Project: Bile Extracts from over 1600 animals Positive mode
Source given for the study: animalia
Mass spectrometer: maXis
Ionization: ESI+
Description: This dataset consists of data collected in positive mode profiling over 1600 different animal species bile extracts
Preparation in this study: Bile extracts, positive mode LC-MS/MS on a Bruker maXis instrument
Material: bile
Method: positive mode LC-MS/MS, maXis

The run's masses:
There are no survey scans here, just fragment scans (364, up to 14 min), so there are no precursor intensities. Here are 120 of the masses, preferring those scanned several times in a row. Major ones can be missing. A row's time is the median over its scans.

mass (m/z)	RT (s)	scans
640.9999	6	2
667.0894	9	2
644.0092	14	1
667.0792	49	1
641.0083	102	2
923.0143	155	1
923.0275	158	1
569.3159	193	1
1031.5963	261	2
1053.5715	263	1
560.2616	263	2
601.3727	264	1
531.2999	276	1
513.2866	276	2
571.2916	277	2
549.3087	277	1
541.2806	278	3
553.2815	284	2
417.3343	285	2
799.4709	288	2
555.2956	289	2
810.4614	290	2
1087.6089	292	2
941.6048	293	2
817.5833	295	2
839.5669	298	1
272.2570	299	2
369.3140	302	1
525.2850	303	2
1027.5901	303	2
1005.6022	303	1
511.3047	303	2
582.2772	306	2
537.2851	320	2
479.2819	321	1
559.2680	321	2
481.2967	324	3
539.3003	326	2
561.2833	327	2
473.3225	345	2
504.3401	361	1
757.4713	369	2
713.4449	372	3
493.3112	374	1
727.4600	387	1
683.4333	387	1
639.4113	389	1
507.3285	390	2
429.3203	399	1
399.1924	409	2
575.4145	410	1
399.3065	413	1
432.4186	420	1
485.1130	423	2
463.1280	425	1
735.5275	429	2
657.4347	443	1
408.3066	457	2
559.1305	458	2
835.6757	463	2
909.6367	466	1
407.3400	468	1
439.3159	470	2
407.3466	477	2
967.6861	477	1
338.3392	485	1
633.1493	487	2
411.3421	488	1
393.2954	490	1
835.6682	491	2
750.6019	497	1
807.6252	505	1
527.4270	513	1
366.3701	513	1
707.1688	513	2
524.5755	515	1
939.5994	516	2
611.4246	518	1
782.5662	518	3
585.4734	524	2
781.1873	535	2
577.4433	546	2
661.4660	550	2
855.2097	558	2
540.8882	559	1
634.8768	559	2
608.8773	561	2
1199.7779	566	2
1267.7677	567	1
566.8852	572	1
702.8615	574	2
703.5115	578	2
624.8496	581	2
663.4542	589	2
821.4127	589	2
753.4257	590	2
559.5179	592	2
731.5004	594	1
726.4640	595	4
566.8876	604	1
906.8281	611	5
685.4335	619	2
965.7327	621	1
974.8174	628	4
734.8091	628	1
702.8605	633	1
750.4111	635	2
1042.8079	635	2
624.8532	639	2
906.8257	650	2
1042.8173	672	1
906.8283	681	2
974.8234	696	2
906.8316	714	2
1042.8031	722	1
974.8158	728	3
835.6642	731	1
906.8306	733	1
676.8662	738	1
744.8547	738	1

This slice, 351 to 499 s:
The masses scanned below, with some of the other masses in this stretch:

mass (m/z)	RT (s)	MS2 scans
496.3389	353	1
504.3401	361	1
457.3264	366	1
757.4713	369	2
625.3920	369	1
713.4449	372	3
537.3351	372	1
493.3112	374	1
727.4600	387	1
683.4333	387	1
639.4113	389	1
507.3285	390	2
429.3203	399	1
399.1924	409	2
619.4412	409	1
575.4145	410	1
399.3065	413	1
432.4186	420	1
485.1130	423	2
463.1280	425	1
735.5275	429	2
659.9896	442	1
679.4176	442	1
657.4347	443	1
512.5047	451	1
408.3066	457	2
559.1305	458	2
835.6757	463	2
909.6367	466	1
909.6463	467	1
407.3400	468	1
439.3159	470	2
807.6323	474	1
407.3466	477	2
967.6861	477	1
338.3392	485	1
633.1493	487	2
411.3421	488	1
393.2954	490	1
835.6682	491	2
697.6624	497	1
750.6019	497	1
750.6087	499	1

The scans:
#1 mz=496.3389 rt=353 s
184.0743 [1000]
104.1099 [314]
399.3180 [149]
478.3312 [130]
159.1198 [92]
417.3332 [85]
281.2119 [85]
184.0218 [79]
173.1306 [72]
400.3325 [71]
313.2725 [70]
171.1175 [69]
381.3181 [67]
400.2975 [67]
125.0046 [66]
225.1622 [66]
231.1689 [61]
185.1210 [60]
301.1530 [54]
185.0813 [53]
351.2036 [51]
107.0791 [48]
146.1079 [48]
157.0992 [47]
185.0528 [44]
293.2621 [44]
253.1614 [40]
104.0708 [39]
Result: Composition C24H51NO7P+; not identified further. Estimated probability 0.99.
Peak formulas, by exact mass:
171.1175 C13H15+
173.1306 C13H17+
185.0813 C9H13O4+
313.2725 C19H37O3+ loss of C5H14NO4P
400.2975 C22H43NO3P+
478.3312 C24H49NO6P+ loss of H2O

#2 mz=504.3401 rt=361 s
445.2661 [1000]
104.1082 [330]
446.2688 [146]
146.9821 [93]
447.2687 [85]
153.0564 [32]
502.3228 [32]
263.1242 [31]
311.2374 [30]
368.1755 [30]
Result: Tentatively the lipid LPC O-16:0 (C24H52NO6P, [M+Na]+). Estimated probability 0.62.
Peak formulas, by exact mass:
104.1082 C5H14NO+
146.9821 C2H5NaO4P+
445.2661 C21H43NaO6P+ loss of C3H9N

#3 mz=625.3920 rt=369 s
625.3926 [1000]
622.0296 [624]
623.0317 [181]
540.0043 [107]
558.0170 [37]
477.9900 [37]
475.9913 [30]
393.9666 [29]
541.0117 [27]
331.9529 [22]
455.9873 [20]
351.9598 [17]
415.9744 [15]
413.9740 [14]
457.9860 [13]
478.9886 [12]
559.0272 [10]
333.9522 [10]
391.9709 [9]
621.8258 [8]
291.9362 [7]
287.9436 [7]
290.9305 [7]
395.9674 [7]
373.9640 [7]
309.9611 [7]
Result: Tentative composition C30H59NO10P+. What was isolated is the M+1 isotope of that ion.

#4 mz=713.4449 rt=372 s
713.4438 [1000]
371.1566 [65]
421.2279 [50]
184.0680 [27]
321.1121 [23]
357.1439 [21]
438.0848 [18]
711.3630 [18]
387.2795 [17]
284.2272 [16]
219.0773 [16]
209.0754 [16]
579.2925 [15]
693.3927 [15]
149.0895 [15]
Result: Tentative composition C36H66NaO12+. Another ion of the same compound would help confirm this.

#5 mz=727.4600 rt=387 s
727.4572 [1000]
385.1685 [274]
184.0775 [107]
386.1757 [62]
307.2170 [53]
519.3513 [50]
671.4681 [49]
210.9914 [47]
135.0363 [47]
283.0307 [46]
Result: Tentatively CCCCCCCCCc1ccc(OCCOCCOCCOCCOCCOCCOCCOCCOCCOCCOCCO)cc1 (C37H68O12, [M+Na]+). Another ion of the same compound would help confirm this. Estimated probability 0.62.
Peak formulas, by exact mass:
283.0307 C8H11O11+
385.1685 C15H29O11+
727.4572 C37H68NaO12+ precursor

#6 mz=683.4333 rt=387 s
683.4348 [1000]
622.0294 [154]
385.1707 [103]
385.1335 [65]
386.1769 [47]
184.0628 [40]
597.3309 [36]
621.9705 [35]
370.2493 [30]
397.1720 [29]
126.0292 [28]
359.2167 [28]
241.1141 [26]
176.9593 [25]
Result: Composition C35H64NaO11+; not identified further. Another ion of the same compound would help confirm this.

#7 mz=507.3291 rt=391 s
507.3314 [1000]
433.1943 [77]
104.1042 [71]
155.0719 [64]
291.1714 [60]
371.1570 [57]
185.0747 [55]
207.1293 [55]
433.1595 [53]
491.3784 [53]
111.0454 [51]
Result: Tentative composition C27H48NaO7+. Another ion of the same compound would help confirm this.

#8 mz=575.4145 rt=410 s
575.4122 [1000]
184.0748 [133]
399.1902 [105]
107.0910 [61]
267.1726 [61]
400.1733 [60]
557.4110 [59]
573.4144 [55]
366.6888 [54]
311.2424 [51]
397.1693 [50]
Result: Tentative composition C30H60N2O6P+. A better scan would help confirm this.

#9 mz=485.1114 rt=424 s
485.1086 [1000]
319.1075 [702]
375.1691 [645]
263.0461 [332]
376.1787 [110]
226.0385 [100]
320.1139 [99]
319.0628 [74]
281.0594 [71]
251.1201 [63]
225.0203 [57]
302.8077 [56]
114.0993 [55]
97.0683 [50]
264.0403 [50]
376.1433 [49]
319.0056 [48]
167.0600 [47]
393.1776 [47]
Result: Composition C23H21F3N2NaO3S+; not identified further. Another ion of the same compound would help confirm this. Estimated probability 0.90.

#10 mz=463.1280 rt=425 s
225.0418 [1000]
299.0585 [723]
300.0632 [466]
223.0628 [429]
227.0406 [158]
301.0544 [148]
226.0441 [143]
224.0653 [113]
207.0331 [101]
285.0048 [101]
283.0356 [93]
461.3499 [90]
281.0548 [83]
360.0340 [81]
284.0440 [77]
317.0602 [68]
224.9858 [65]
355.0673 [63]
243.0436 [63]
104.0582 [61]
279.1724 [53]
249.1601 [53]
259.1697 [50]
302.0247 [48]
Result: Likely siloxane background ion. Estimated probability 0.92.

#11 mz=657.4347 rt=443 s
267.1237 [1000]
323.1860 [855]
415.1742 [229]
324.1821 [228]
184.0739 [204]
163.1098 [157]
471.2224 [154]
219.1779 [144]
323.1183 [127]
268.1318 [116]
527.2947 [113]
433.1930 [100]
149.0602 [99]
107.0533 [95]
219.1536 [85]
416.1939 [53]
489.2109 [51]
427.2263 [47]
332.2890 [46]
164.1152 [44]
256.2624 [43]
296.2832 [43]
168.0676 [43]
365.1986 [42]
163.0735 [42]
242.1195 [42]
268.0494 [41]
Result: Tentatively CC(C)(C)c1cc(CCC(=O)OCC(CO)(CO)COC(=O)CCc2cc(C(C)(C)C)c(O)c(C(C)(C)C)c2)cc(C(C)(C)C)c1O (C39H60O8, [M+H]+). Estimated probability 0.60. Class: Benzene and substituted derivatives.
Possible structures for C39H60O8 [M+H]+ (probability):
CC(C)(C)c1cc(CCC(=O)OCC(CO)(CO)COC(=O)CCc2cc(C(C)(C)C)c(O)c(C(C)(C)C)c2)cc(C(C)(C)C)c1O 0.60
CC(C)(C)c1cc(CCC(=O)OCC(C)(COC(=O)CCc2cc(C(C)(C)C)c(O)c(C(C)(C)C)c2)C(O)O)cc(C(C)(C)C)c1O 0.07
other 0.33
Peak formulas, by exact mass:
149.0602 C9H9O2+
163.0735 C10H11O2+
267.1237 C14H19O5+
323.1860 C18H27O5+
365.1986 C20H29O6+
415.1742 C23H27O7+
527.2947 C31H43O7+ loss of C8H18O

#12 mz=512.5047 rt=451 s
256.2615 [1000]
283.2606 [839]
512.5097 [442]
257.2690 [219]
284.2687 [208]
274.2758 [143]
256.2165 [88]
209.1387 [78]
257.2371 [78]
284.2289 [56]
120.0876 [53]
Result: Composition C32H66NO3+; not identified further. Estimated probability 0.94. Class: Fatty Acyls.
Peak formulas, by exact mass:
256.2615 C16H34NO+
274.2758 C16H36NO2+
283.2606 C18H35O2+

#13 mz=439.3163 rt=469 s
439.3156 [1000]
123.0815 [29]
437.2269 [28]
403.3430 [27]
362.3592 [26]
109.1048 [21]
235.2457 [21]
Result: Tentative composition C27H44NaO3+. Another ion of the same compound would help confirm this.

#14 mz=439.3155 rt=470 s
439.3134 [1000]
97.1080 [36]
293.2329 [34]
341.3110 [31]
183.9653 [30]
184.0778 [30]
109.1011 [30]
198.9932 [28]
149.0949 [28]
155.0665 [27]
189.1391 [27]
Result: Tentative composition C27H44NaO3+. Another ion of the same compound would help confirm this.

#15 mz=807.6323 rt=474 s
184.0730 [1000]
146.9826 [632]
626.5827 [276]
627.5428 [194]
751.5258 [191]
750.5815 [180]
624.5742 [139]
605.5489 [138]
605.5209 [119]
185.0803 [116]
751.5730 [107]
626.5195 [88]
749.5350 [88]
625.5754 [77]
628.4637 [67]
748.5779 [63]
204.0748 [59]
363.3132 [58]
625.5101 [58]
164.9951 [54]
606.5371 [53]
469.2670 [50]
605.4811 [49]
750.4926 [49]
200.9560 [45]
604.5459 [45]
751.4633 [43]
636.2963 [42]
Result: Tentative composition C47H88N2O6P+. Estimated probability 0.56.
Peak formulas, by exact mass:
146.9826 C4H4O4P+
164.9951 C4H6O5P+
184.0730 C5H15NO4P+
469.2670 C25H42O6P+
628.4637 C35H67NO6P+ loss of C12H21N
750.5815 C44H81NO6P+ loss of C3H7N
751.5730 C43H80N2O6P+ loss of C4H8

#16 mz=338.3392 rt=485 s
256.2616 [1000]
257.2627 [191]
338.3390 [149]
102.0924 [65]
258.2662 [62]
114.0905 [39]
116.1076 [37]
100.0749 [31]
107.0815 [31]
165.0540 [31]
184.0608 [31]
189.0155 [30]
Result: [M+H]+ of C22H43NO; a weak lead is N-cyclohexylhexadecanamide, CCCCCCCCCCCCCCCC(=O)NC1CCCCC1 or something close to it. Estimated probability 0.63.
Peak formulas, by exact mass:
102.0924 C5H12NO+
256.2616 C16H34NO+ loss of C6H10
338.3390 C22H44NO+ precursor

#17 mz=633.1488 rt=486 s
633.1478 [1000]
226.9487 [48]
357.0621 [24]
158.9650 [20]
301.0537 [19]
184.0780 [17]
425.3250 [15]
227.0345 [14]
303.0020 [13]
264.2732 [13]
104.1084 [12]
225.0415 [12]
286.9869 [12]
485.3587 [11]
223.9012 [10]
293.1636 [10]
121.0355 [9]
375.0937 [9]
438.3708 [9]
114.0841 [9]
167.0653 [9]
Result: Likely siloxane background ion. A better scan would help confirm this. Estimated probability 0.93.

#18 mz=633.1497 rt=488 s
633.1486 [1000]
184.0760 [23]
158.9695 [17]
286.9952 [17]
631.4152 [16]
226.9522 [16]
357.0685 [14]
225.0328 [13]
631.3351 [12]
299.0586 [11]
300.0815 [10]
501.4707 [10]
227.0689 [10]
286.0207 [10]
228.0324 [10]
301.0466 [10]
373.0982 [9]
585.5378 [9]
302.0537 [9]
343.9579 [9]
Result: Likely siloxane background ion. A better scan would help confirm this. Estimated probability 0.93.

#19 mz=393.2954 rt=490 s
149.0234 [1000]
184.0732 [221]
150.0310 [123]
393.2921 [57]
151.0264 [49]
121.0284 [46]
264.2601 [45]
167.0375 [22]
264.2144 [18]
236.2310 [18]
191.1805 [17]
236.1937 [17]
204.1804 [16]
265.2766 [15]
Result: Ion C22H42NaO4+, likely [M+Na]+ of C22H42O4; structure open.

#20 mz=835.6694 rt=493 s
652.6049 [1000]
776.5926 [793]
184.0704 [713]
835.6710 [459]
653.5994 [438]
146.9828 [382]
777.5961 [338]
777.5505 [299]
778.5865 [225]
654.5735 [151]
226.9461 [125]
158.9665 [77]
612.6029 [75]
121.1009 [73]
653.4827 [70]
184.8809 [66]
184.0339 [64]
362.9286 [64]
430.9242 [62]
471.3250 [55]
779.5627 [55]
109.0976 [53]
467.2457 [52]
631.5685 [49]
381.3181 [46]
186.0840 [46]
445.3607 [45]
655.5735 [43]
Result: Probably SM 42:2;O2, C47H93N2O6P, as [M+Na]+. A better scan would help confirm this. Estimated probability 0.71.
Peak formulas, by exact mass:
121.1009 C9H13+
381.3181 C27H41O+
471.3250 C26H48O5P+
653.4827 C36H71NaO6P+ loss of C11H22N2
776.5926 C44H84NNaO6P+ loss of C3H9N
835.6710 C47H93N2NaO6P+ precursor

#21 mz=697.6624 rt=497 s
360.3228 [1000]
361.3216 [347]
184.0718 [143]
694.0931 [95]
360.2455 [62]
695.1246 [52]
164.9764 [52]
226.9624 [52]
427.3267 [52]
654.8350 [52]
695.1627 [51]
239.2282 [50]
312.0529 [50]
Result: Tentative composition C44H86N2NaO2+. Another ion of the same compound would help confirm this. Estimated probability 0.87.

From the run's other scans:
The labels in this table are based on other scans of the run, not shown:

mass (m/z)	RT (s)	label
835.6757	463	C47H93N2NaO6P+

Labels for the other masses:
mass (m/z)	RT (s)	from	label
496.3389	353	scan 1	C24H51NO7P+
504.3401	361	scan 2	tentatively LPC O-16:0, C24H52NO6P [M+Na]+
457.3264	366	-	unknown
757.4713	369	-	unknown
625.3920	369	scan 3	perhaps an isotope peak of C30H59NO10P+
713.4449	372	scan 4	tentatively C36H66NaO12+
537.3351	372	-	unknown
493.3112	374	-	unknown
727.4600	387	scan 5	tentatively CCCCCCCCCc1ccc(OCCOCCOCCOCCOCCOCCOCCOCCOCCOCCOCCO)cc1, C37H68O12 [M+Na]+, usually a lab contaminant
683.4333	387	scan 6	probably C35H64NaO11+
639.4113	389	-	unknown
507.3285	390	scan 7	tentatively C27H48NaO7+
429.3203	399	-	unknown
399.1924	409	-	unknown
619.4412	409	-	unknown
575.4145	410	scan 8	tentatively C30H60N2O6P+
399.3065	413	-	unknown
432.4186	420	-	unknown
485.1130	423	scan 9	probably C23H21F3N2NaO3S+
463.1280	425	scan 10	probably a siloxane background ion
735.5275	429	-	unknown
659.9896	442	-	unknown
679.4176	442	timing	probably [M+Na]+ of the molecule that gives 657.4347 (C39H60O8), usually a lab contaminant
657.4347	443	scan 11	tentatively CC(C)(C)c1cc(CCC(=O)OCC(CO)(CO)COC(=O)CCc2cc(C(C)(C)C)c(O)c(C(C)(C)C)c2)cc(C(C)(C)C)c1O, C39H60O8 [M+H]+, usually a lab contaminant
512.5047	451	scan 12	C32H66NO3+
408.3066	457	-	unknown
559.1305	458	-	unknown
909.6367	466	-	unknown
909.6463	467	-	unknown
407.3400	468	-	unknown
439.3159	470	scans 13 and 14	tentatively C27H44NaO3+
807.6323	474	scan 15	tentatively C47H88N2O6P+
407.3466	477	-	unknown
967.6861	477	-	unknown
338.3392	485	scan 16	tentatively N-cyclohexylhexadecanamide or an isomer, C22H43NO [M+H]+, usually a lab contaminant
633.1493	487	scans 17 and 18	probably a siloxane background ion
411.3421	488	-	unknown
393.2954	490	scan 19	probably C22H42O4 [M+Na]+
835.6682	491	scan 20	likely SM 42:2;O2, C47H93N2O6P [M+Na]+
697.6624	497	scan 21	tentatively C44H86N2NaO2+
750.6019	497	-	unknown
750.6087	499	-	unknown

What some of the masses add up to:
- At 443 s, 2 masses probably come from one molecule, tentatively CC(C)(C)c1cc(CCC(=O)OCC(CO)(CO)COC(=O)CCc2cc(C(C)(C)C)c(O)c(C(C)(C)C)c2)cc(C(C)(C)C)c1O (C39H60O8), usually a lab contaminant: 657.4347 [M+H]+ and 679.4176 [M+Na]+.